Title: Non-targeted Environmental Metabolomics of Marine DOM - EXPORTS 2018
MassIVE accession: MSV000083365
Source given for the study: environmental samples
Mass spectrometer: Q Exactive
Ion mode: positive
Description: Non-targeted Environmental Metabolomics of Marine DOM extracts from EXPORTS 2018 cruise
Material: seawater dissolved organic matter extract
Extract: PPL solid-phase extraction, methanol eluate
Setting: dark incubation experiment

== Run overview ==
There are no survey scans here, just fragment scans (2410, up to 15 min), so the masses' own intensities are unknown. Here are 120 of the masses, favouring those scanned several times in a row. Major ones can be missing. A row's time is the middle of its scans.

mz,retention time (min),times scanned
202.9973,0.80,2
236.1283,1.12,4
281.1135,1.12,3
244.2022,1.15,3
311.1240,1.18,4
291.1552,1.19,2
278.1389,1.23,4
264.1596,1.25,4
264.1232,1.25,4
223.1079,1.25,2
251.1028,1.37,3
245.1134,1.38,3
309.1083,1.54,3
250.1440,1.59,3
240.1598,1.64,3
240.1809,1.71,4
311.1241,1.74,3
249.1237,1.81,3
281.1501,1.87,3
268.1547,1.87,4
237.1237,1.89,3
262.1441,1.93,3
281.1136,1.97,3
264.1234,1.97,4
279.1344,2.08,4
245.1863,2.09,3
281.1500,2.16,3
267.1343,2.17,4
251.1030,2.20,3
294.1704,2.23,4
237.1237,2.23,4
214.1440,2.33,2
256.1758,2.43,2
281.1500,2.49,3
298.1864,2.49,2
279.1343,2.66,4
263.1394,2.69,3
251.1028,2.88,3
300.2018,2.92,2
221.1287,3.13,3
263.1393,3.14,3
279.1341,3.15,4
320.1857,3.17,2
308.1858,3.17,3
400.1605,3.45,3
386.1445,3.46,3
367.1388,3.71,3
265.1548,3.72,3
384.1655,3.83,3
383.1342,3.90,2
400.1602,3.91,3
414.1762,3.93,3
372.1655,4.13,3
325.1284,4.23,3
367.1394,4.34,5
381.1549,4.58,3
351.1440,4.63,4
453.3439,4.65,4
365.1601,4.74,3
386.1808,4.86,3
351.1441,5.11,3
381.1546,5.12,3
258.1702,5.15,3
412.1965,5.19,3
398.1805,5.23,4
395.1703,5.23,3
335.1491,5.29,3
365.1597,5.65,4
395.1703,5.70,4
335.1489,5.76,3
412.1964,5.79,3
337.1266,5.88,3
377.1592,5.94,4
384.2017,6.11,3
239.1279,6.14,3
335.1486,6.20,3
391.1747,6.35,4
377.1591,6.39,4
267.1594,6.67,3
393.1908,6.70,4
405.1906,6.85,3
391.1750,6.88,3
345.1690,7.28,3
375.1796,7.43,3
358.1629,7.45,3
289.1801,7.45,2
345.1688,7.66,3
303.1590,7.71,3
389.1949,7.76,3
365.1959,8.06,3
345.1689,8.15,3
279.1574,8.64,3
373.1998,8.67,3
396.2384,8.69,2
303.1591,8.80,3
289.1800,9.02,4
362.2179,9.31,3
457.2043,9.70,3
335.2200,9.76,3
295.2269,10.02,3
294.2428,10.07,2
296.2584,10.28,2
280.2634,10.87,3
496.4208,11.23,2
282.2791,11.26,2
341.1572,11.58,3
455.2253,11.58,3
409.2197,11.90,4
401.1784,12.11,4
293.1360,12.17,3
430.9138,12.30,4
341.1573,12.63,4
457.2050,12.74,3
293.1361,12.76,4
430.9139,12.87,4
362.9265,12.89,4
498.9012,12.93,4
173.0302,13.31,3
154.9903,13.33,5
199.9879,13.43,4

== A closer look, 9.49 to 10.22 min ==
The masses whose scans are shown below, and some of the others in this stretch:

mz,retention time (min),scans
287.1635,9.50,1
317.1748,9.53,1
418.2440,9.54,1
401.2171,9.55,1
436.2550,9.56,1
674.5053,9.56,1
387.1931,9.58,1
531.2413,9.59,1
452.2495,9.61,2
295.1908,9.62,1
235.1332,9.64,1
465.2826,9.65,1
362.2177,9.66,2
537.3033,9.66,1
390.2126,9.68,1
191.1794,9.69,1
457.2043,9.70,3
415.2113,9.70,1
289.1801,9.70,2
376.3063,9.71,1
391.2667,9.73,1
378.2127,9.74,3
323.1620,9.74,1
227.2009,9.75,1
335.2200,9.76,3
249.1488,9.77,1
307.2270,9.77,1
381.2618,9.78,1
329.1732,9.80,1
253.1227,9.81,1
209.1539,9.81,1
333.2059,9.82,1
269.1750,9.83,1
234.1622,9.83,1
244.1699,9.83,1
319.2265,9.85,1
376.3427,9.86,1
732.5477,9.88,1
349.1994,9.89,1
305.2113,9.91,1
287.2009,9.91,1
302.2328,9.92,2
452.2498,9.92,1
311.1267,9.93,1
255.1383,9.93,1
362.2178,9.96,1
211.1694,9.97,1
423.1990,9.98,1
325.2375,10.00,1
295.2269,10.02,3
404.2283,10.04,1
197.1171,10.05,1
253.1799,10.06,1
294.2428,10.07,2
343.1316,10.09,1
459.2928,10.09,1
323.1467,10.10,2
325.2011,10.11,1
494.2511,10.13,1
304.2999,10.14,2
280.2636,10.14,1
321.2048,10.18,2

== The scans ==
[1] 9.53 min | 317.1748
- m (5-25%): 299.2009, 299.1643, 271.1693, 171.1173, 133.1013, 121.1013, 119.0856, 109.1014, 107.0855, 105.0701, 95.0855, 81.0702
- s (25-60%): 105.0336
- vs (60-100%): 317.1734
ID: The ion is C19H25O4+.
Assigned peaks: 81.0702 C6H9+; 95.0855 C7H11+; 105.0336 C7H5O+; 105.0701 C8H9+; 107.0855 C8H11+; 109.1014 C8H13+; 119.0856 C9H11+; 133.1013 C10H13+; 171.1173 C13H15+; 271.1693 C18H23O2+; 299.1643 C19H23O3+; 317.1734 C19H25O4+ (precursor)

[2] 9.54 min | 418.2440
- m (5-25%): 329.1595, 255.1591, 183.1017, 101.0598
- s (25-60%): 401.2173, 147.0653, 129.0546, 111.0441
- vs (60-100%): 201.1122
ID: The ion is C20H36NO8+.
Assigned peaks: 101.0598 C5H9O2+; 111.0441 C6H7O2+; 129.0546 C6H9O3+; 147.0653 C6H11O4+; 183.1017 C10H15O3+; 201.1122 C10H17O4+; 255.1591 C14H23O4+; 329.1595 C16H25O7+; 401.2173 C20H33O8+

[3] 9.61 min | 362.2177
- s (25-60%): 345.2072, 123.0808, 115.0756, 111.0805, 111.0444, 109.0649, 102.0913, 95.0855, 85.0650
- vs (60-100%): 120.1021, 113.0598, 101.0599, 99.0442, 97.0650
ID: The ion is C17H32NO7+.
Assigned peaks: 85.0650 C5H9O+; 95.0855 C7H11+; 97.0650 C6H9O+; 99.0442 C5H7O2+; 101.0599 C5H9O2+; 109.0649 C7H9O+; 111.0444 C6H7O2+; 111.0805 C7H11O+; 113.0598 C6H9O2+; 115.0756 C6H11O2+

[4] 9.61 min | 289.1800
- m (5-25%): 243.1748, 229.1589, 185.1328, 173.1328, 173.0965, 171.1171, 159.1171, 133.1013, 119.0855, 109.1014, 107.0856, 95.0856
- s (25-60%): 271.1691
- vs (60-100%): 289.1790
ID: The ion is C18H25O3+.
Assigned peaks: 95.0856 C7H11+; 107.0856 C8H11+; 109.1014 C8H13+; 119.0855 C9H11+; 133.1013 C10H13+; 159.1171 C12H15+; 171.1171 C13H15+; 173.0965 C12H13O+; 173.1328 C13H17+; 185.1328 C14H17+; 229.1589 C16H21O+; 243.1748 C17H23O+; 271.1691 C18H23O2+; 289.1790 C18H25O3+ (precursor)

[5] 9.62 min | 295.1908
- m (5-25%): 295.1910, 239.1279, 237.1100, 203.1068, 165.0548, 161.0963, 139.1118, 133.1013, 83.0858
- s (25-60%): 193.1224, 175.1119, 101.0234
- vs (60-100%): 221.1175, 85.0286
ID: Likely formula C17H26O4 ([M+H]+, ion C17H27O4+).
Assigned peaks: 83.0858 C6H11+; 85.0286 C4H5O2+; 101.0234 C4H5O3+; 133.1013 C10H13+; 139.1118 C9H15O+; 161.0963 C11H13O+; 165.0548 C9H9O3+; 175.1119 C12H15O+; 193.1224 C12H17O2+; 221.1175 C13H17O3+; 239.1279 C13H19O4+; 295.1910 C17H27O4+ (precursor)

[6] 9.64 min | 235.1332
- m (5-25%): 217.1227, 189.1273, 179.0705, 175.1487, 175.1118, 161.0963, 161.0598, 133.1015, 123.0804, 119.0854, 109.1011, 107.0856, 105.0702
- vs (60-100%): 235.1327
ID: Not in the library, but it fragments like Eremofortin B (C=C(C)C1CC2(C)C(=CC1=O)C1OC1C(O)C2C) offset by -14.0157 = -CH2. 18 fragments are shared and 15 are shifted. So [M+H]+ of C14H18O3. The formula is firmer than the structure.
Assigned peaks: 105.0702 C8H9+; 107.0856 C8H11+; 119.0854 C9H11+; 133.1015 C10H13+; 161.0963 C11H13O+; 175.1118 C12H15O+; 179.0705 C10H11O3+; 189.1273 C13H17O+; 217.1227 C14H17O2+; 235.1327 C14H19O3+ (precursor)

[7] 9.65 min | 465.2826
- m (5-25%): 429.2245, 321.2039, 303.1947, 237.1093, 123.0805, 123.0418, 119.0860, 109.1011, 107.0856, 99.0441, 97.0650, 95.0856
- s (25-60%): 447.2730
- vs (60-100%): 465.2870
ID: Precursor loses H2O to 447.2730. Candidate ion formulas, none certain: C24H42NaO7+ 0.58. The first would be C24H42O7 as [M+Na]+. Under C24H42NaO7+: fragments: 447.2730 C24H40NaO6+, 321.2039 C17H30NaO4+, 237.1093 C11H18NaO4+, 123.0418 C5H8NaO2+, 119.0860 C9H11+, 109.1011 C8H13+, 107.0856 C8H11+, 99.0441 C5H7O2+, 97.0650 C6H9O+, 95.0856 C7H11+.

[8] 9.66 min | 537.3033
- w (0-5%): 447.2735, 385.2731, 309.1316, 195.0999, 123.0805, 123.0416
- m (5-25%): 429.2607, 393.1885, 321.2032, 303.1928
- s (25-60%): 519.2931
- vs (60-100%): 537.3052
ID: Likely formula C27H46O9 ([M+Na]+, ion C27H46NaO9+).
Assigned peaks: 123.0416 C5H8NaO2+; 195.0999 C9H16NaO3+; 303.1928 C17H28NaO3+; 309.1316 C14H22NaO6+; 321.2032 C17H30NaO4+; 385.2731 C25H37O3+; 393.1885 C19H30NaO7+; 429.2607 C24H38NaO5+; 519.2931 C27H44NaO8+; 537.3052 C27H46NaO9+ (precursor)

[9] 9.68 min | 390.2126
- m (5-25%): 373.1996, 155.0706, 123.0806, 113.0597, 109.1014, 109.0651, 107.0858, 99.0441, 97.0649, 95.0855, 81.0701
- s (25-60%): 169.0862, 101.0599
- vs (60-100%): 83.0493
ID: Tentative composition C18H32NO8+.
Assigned peaks: 81.0701 C6H9+; 83.0493 C5H7O+; 95.0855 C7H11+; 97.0649 C6H9O+; 99.0441 C5H7O2+; 101.0599 C5H9O2+; 107.0858 C8H11+; 109.0651 C7H9O+; 109.1014 C8H13+; 113.0597 C6H9O2+; 155.0706 C8H11O3+; 169.0862 C9H13O3+

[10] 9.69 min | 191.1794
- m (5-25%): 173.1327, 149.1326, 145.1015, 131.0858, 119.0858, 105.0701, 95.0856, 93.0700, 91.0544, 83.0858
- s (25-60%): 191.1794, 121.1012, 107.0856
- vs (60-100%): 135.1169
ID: The ion is C14H23+.
Assigned peaks: 83.0858 C6H11+; 91.0544 C7H7+; 93.0700 C7H9+; 95.0856 C7H11+; 105.0701 C8H9+; 107.0856 C8H11+; 119.0858 C9H11+; 135.1169 C10H15+; 149.1326 C11H17+; 191.1794 C14H23+ (precursor)

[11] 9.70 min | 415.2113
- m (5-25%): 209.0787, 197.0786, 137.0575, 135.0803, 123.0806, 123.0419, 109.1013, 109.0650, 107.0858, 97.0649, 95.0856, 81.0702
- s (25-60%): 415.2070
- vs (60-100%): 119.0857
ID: The ion is C24H31O6+.
Assigned peaks: 81.0702 C6H9+; 95.0856 C7H11+; 97.0649 C6H9O+; 107.0858 C8H11+; 109.0650 C7H9O+; 109.1013 C8H13+; 119.0857 C9H11+; 135.0803 C9H11O+; 415.2070 C24H31O6+ (precursor)
Ranked candidates for C24H32O7 [M+H-H2O]+: COCC(Cc1ccc(OC)c(OC)c1)C(COC)Cc1cc(OC)c2c(c1)OCO2, p=15%; something else, p=85%

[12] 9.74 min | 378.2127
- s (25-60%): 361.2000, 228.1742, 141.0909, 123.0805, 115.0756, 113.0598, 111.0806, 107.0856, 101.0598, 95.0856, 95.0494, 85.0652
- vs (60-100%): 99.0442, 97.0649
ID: The ion is C17H32NO8+.
Assigned peaks: 85.0652 C5H9O+; 95.0494 C6H7O+; 95.0856 C7H11+; 97.0649 C6H9O+; 99.0442 C5H7O2+; 101.0598 C5H9O2+; 107.0856 C8H11+; 111.0806 C7H11O+; 113.0598 C6H9O2+; 115.0756 C6H11O2+; 141.0909 C8H13O2+; 228.1742 C16H22N+

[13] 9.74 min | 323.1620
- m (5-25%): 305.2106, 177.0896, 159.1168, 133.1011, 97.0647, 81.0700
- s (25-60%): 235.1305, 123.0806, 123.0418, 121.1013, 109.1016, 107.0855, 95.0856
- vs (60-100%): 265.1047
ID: Fragments with one fitting formula: 159.1168 C12H15+, 133.1011 C10H13+, 109.1016 C8H13+, 107.0855 C8H11+, 97.0647 C6H9O+, 95.0856 C7H11+, 81.0700 C6H9+.

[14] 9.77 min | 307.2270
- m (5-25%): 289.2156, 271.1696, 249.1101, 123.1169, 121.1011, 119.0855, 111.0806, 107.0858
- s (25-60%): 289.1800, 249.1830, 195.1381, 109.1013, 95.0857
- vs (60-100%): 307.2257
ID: The ion is C19H31O3+.
Assigned peaks: 95.0857 C7H11+; 107.0858 C8H11+; 109.1013 C8H13+; 111.0806 C7H11O+; 119.0855 C9H11+; 123.1169 C9H15+; 195.1381 C12H19O2+; 289.2156 C19H29O2+; 307.2257 C19H31O3+ (precursor)
Ranked candidates for C19H30O3 [M+H]+: Oxandrolone, CC12COC(=O)CC1CCC1C2CCC2(C)C1CCC2(C)O, p=12%; CC1(C(=O)O)CCCC2(C)C3CCC4(O)CCC3(CCC12)C4, p=4%; CC1(O)CCCC2(C)C1CCC13CC(CCC12)C(C(=O)O)C3, p=3%; something else, p=81%

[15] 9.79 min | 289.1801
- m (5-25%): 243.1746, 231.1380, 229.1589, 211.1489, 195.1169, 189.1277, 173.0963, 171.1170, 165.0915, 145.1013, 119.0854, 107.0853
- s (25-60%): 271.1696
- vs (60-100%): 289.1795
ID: The ion is C18H25O3+.
Assigned peaks: 107.0853 C8H11+; 119.0854 C9H11+; 145.1013 C11H13+; 165.0915 C10H13O2+; 171.1170 C13H15+; 173.0963 C12H13O+; 189.1277 C13H17O+; 195.1169 C15H15+; 211.1489 C16H19+; 229.1589 C16H21O+; 231.1380 C15H19O2+; 243.1746 C17H23O+; 271.1696 C18H23O2+; 289.1795 C18H25O3+ (precursor)

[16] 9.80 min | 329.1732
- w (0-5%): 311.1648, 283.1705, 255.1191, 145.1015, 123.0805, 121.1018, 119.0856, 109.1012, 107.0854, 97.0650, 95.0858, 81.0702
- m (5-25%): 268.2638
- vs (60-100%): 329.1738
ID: Fragments with one fitting formula: 145.1015 C11H13+, 119.0856 C9H11+, 109.1012 C8H13+, 107.0854 C8H11+, 97.0650 C6H9O+, 95.0858 C7H11+, 81.0702 C6H9+.

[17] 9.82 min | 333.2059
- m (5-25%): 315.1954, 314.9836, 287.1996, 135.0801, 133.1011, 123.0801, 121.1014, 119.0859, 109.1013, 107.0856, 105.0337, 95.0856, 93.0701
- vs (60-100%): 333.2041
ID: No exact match. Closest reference: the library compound, CC1CCC2(CO)C(C(=O)O)=CCCC2C1(C)CCC(CO)CCO ([M+H-2H2O]+ 319.2268), shifted by +13.9793 (+O -H2). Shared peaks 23, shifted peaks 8. Ion formula C20H29O4+. The formula is firmer than the structure.
Assigned peaks: 93.0701 C7H9+; 95.0856 C7H11+; 105.0337 C7H5O+; 107.0856 C8H11+; 109.1013 C8H13+; 119.0859 C9H11+; 133.1011 C10H13+; 135.0801 C9H11O+; 315.1954 C20H27O3+; 333.2041 C20H29O4+ (precursor)

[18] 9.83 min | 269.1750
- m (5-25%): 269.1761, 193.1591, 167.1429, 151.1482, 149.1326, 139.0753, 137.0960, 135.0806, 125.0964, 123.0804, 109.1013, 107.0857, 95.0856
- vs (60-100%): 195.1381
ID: Likely formula C15H24O4 ([M+H]+, ion C15H25O4+).
Assigned peaks: 95.0856 C7H11+; 107.0857 C8H11+; 109.1013 C8H13+; 125.0964 C8H13O+; 135.0806 C9H11O+; 137.0960 C9H13O+; 139.0753 C8H11O2+; 149.1326 C11H17+; 151.1482 C11H19+; 167.1429 C11H19O+; 193.1591 C13H21O+; 195.1381 C12H19O2+; 269.1761 C15H25O4+ (precursor)

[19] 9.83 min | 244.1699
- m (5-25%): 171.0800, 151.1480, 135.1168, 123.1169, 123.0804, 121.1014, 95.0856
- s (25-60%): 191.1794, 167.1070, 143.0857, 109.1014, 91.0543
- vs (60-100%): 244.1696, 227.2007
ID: Tentative composition C16H22NO+.
Assigned peaks: 91.0543 C7H7+; 95.0856 C7H11+; 109.1014 C8H13+; 123.1169 C9H15+; 135.1168 C10H15+; 143.0857 C11H11+; 151.1480 C11H19+; 171.0800 C12H11O+; 244.1696 C16H22NO+ (precursor)

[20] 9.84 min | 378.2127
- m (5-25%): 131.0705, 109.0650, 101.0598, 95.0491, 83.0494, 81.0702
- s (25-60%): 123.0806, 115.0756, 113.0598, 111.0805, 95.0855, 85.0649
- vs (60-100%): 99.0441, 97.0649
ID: The ion is C17H32NO8+.
Assigned peaks: 81.0702 C6H9+; 83.0494 C5H7O+; 85.0649 C5H9O+; 95.0491 C6H7O+; 95.0855 C7H11+; 97.0649 C6H9O+; 99.0441 C5H7O2+; 101.0598 C5H9O2+; 109.0650 C7H9O+; 111.0805 C7H11O+; 113.0598 C6H9O2+; 115.0756 C6H11O2+; 131.0705 C6H11O3+
Ranked candidates for C17H28O8 [M+NH4]+: C(OCC(COCC1CO1)(COCC1CO1)COCC1CO1)C1CO1, p=25%; something else, p=75%

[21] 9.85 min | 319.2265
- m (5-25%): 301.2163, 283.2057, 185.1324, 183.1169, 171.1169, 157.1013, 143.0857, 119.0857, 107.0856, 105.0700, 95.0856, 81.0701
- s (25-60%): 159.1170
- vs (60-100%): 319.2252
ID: The ion is C20H31O3+.
Assigned peaks: 81.0701 C6H9+; 95.0856 C7H11+; 105.0700 C8H9+; 107.0856 C8H11+; 119.0857 C9H11+; 143.0857 C11H11+; 157.1013 C12H13+; 159.1170 C12H15+; 171.1169 C13H15+; 185.1324 C14H17+; 283.2057 C20H27O+; 301.2163 C20H29O2+; 319.2252 C20H31O3+ (precursor)

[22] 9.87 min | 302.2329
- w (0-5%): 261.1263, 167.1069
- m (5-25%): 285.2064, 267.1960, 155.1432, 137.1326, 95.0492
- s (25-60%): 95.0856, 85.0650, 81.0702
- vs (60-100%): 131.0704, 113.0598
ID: The ion is C16H32NO4+.
Assigned peaks: 81.0702 C6H9+; 85.0650 C5H9O+; 95.0492 C6H7O+; 95.0856 C7H11+; 113.0598 C6H9O2+; 131.0704 C6H11O3+; 137.1326 C10H17+; 155.1432 C10H19O+; 267.1960 C16H27O3+; 285.2064 C16H29O4+

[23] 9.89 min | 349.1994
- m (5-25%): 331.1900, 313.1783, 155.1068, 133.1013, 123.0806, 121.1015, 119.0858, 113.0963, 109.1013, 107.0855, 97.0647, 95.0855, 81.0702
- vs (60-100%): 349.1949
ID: Precursor loses H2O to 331.1900, 2 H2O to 313.1783. Fragments with one fitting formula: 155.1068 C9H15O2+, 133.1013 C10H13+, 119.0858 C9H11+, 113.0963 C7H13O+, 109.1013 C8H13+, 107.0855 C8H11+, 97.0647 C6H9O+, 95.0855 C7H11+, 81.0702 C6H9+. Candidate ion formulas, none certain: C18H30NaO5+ 0.14.

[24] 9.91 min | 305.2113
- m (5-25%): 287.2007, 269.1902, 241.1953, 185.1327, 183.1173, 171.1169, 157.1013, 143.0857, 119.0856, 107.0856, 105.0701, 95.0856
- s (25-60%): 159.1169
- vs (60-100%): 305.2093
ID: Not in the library, but it fragments like Damsin (C=C1C(=O)OC2C1CCC(C)C1CCC(=O)C12C) offset by +56.0626 = +C4H8. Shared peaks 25, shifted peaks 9. Ion C19H29O3+, neutral C19H28O3. The link is tentative.
Assigned peaks: 95.0856 C7H11+; 105.0701 C8H9+; 107.0856 C8H11+; 119.0856 C9H11+; 143.0857 C11H11+; 157.1013 C12H13+; 159.1169 C12H15+; 171.1169 C13H15+; 185.1327 C14H17+; 241.1953 C18H25+; 269.1902 C19H25O+; 287.2007 C19H27O2+; 305.2093 C19H29O3+ (precursor)

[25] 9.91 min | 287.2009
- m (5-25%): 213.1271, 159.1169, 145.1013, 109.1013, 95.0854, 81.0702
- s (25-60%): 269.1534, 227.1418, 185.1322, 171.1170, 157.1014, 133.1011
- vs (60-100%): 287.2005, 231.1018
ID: The ion is C19H27O2+.
Assigned peaks: 81.0702 C6H9+; 95.0854 C7H11+; 109.1013 C8H13+; 133.1011 C10H13+; 145.1013 C11H13+; 157.1014 C12H13+; 159.1169 C12H15+; 171.1170 C13H15+; 185.1322 C14H17+; 213.1271 C15H17O+; 287.2005 C19H27O2+ (precursor)

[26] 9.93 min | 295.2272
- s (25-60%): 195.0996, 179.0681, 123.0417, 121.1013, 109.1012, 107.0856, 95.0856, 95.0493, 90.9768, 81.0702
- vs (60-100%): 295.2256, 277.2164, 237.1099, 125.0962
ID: The ion is C18H31O3+.
Assigned peaks: 81.0702 C6H9+; 95.0493 C6H7O+; 95.0856 C7H11+; 107.0856 C8H11+; 109.1012 C8H13+; 125.0962 C8H13O+; 277.2164 C18H29O2+; 295.2256 C18H31O3+ (precursor)

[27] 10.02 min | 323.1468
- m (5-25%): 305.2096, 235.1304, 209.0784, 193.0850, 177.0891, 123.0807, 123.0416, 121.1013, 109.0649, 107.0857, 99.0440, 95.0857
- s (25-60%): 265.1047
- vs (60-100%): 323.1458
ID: Likely formula C15H24O6 ([M+Na]+, ion C15H24NaO6+).
Assigned peaks: 95.0857 C7H11+; 99.0440 C5H7O2+; 107.0857 C8H11+; 109.0649 C7H9O+; 123.0416 C5H8NaO2+; 177.0891 C9H14NaO2+; 209.0784 C9H14NaO4+; 235.1304 C12H20NaO3+; 265.1047 C12H18NaO5+; 323.1458 C15H24NaO6+ (precursor)
Ranked candidates for C15H24O6 [M+Na]+: C=C(C)C1(O)C2OC(C)(C)OC2COC12COC(C)(C)O2, p=4%; C=CCOC1C(C2COC(C)(C)O2)OC2OC(C)(C)OC21, p=4%; C=CCC1(C2COC(C)(C)O2)OC2OC(C)(C)OC2C1O, p=3%; C=CCC1(O)C(C2COC(C)(C)O2)OC2OC(C)(C)OC21, p=3%; something else, p=86%

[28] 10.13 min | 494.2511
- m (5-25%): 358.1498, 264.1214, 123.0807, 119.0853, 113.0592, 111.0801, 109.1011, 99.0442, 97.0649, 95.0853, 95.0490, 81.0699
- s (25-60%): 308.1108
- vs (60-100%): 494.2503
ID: Tentative composition C27H37NNaO6+. Another ion of the same compound would help confirm this.
Assigned peaks: 81.0699 C6H9+; 95.0490 C6H7O+; 95.0853 C7H11+; 97.0649 C6H9O+; 99.0442 C5H7O2+; 109.1011 C8H13+; 111.0801 C7H11O+; 113.0592 C6H9O2+; 119.0853 C9H11+; 264.1214 C12H19NNaO4+; 308.1108 C13H19NNaO6+; 494.2503 C27H37NNaO6+ (precursor)

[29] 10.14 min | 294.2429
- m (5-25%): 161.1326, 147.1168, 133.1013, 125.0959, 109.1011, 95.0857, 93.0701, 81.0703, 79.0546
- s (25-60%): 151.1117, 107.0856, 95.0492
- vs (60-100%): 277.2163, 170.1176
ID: The ion is C18H32NO2+.
Assigned peaks: 79.0546 C6H7+; 81.0703 C6H9+; 93.0701 C7H9+; 95.0492 C6H7O+; 95.0857 C7H11+; 107.0856 C8H11+; 109.1011 C8H13+; 125.0959 C8H13O+; 133.1013 C10H13+; 147.1168 C11H15+; 151.1117 C10H15O+; 161.1326 C12H17+; 170.1176 C9H16NO2+; 277.2163 C18H29O2+

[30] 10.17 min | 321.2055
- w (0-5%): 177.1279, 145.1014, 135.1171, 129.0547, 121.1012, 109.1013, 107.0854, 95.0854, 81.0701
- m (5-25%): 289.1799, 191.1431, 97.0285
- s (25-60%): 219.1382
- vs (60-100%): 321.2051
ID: Likely formula C19H28O4 ([M+H]+, ion C19H29O4+).
Assigned peaks: 81.0701 C6H9+; 95.0854 C7H11+; 97.0285 C5H5O2+; 107.0854 C8H11+; 109.1013 C8H13+; 129.0547 C6H9O3+; 135.1171 C10H15+; 145.1014 C11H13+; 177.1279 C12H17O+; 191.1431 C13H19O+; 219.1382 C14H19O2+; 289.1799 C18H25O3+; 321.2051 C19H29O4+ (precursor)

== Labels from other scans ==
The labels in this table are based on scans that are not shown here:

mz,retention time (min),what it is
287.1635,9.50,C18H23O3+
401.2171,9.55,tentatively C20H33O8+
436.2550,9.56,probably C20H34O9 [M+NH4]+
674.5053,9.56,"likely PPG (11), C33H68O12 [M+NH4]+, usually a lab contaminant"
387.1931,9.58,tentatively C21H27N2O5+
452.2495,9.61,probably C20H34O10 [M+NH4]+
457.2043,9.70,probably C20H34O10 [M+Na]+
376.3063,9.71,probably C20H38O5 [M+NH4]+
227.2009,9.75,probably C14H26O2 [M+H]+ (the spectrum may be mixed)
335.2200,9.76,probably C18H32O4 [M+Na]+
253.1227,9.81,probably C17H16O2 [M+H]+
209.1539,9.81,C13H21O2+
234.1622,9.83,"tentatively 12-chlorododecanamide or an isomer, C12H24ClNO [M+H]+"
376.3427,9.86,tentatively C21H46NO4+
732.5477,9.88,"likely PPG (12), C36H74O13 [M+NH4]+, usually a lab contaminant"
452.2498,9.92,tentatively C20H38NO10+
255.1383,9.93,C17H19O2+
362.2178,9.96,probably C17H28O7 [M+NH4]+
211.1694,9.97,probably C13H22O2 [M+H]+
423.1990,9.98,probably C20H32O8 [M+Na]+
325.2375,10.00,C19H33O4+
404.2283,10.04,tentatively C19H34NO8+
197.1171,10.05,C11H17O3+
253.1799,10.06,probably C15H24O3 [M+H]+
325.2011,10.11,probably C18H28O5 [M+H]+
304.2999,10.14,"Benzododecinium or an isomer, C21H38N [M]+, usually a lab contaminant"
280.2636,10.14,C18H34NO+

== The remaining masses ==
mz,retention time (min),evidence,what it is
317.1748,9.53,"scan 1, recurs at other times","C19H25O4+ (perhaps background, or a peak's tail)"
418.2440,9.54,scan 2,C20H36NO8+
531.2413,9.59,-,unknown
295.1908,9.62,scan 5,probably C17H26O4 [M+H]+
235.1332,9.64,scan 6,probably C14H18O3 [M+H]+
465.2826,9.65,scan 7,unknown
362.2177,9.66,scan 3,C17H32NO7+
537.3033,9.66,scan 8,probably C27H46O9 [M+Na]+
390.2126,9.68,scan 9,tentatively C18H32NO8+
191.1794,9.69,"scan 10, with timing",probably [M+H-2H2O]+ of the molecule that gives 227.2009 (C14H26O2)
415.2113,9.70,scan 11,C24H31O6+
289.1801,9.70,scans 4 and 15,C18H25O3+
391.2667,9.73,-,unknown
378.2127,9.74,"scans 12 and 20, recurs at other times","C17H32NO8+ (perhaps background, or a peak's tail)"
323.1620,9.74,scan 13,unknown
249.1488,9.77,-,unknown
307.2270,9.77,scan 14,C19H31O3+
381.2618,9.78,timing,probably [M+Na]+ of the molecule that gives 376.3063 (C20H38O5)
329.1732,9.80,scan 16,unknown
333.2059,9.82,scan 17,C20H29O4+
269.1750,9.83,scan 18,probably C15H24O4 [M+H]+
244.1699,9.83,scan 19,tentatively C16H22NO+
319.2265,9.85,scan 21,C20H31O3+
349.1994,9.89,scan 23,unknown
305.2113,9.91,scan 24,C19H29O3+
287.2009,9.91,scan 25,C19H27O2+
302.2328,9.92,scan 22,C16H32NO4+
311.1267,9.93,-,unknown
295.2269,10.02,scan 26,C18H31O3+
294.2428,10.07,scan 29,C18H32NO2+
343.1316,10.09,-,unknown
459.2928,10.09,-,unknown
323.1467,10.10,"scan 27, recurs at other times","probably C15H24O6 [M+Na]+ (perhaps background, or a peak's tail)"
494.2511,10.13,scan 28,tentatively C27H37NNaO6+
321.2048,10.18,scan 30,probably C19H28O4 [M+H]+

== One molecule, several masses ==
- At 9.71 min, 2 masses probably come from one molecule, C20H38O5: 376.3063 [M+NH4]+ and 381.2618 [M+Na]+.
- At 9.75 min, 2 masses probably come from one molecule, C14H26O2: 227.2009 [M+H]+ and 191.1794 [M+H-2H2O]+.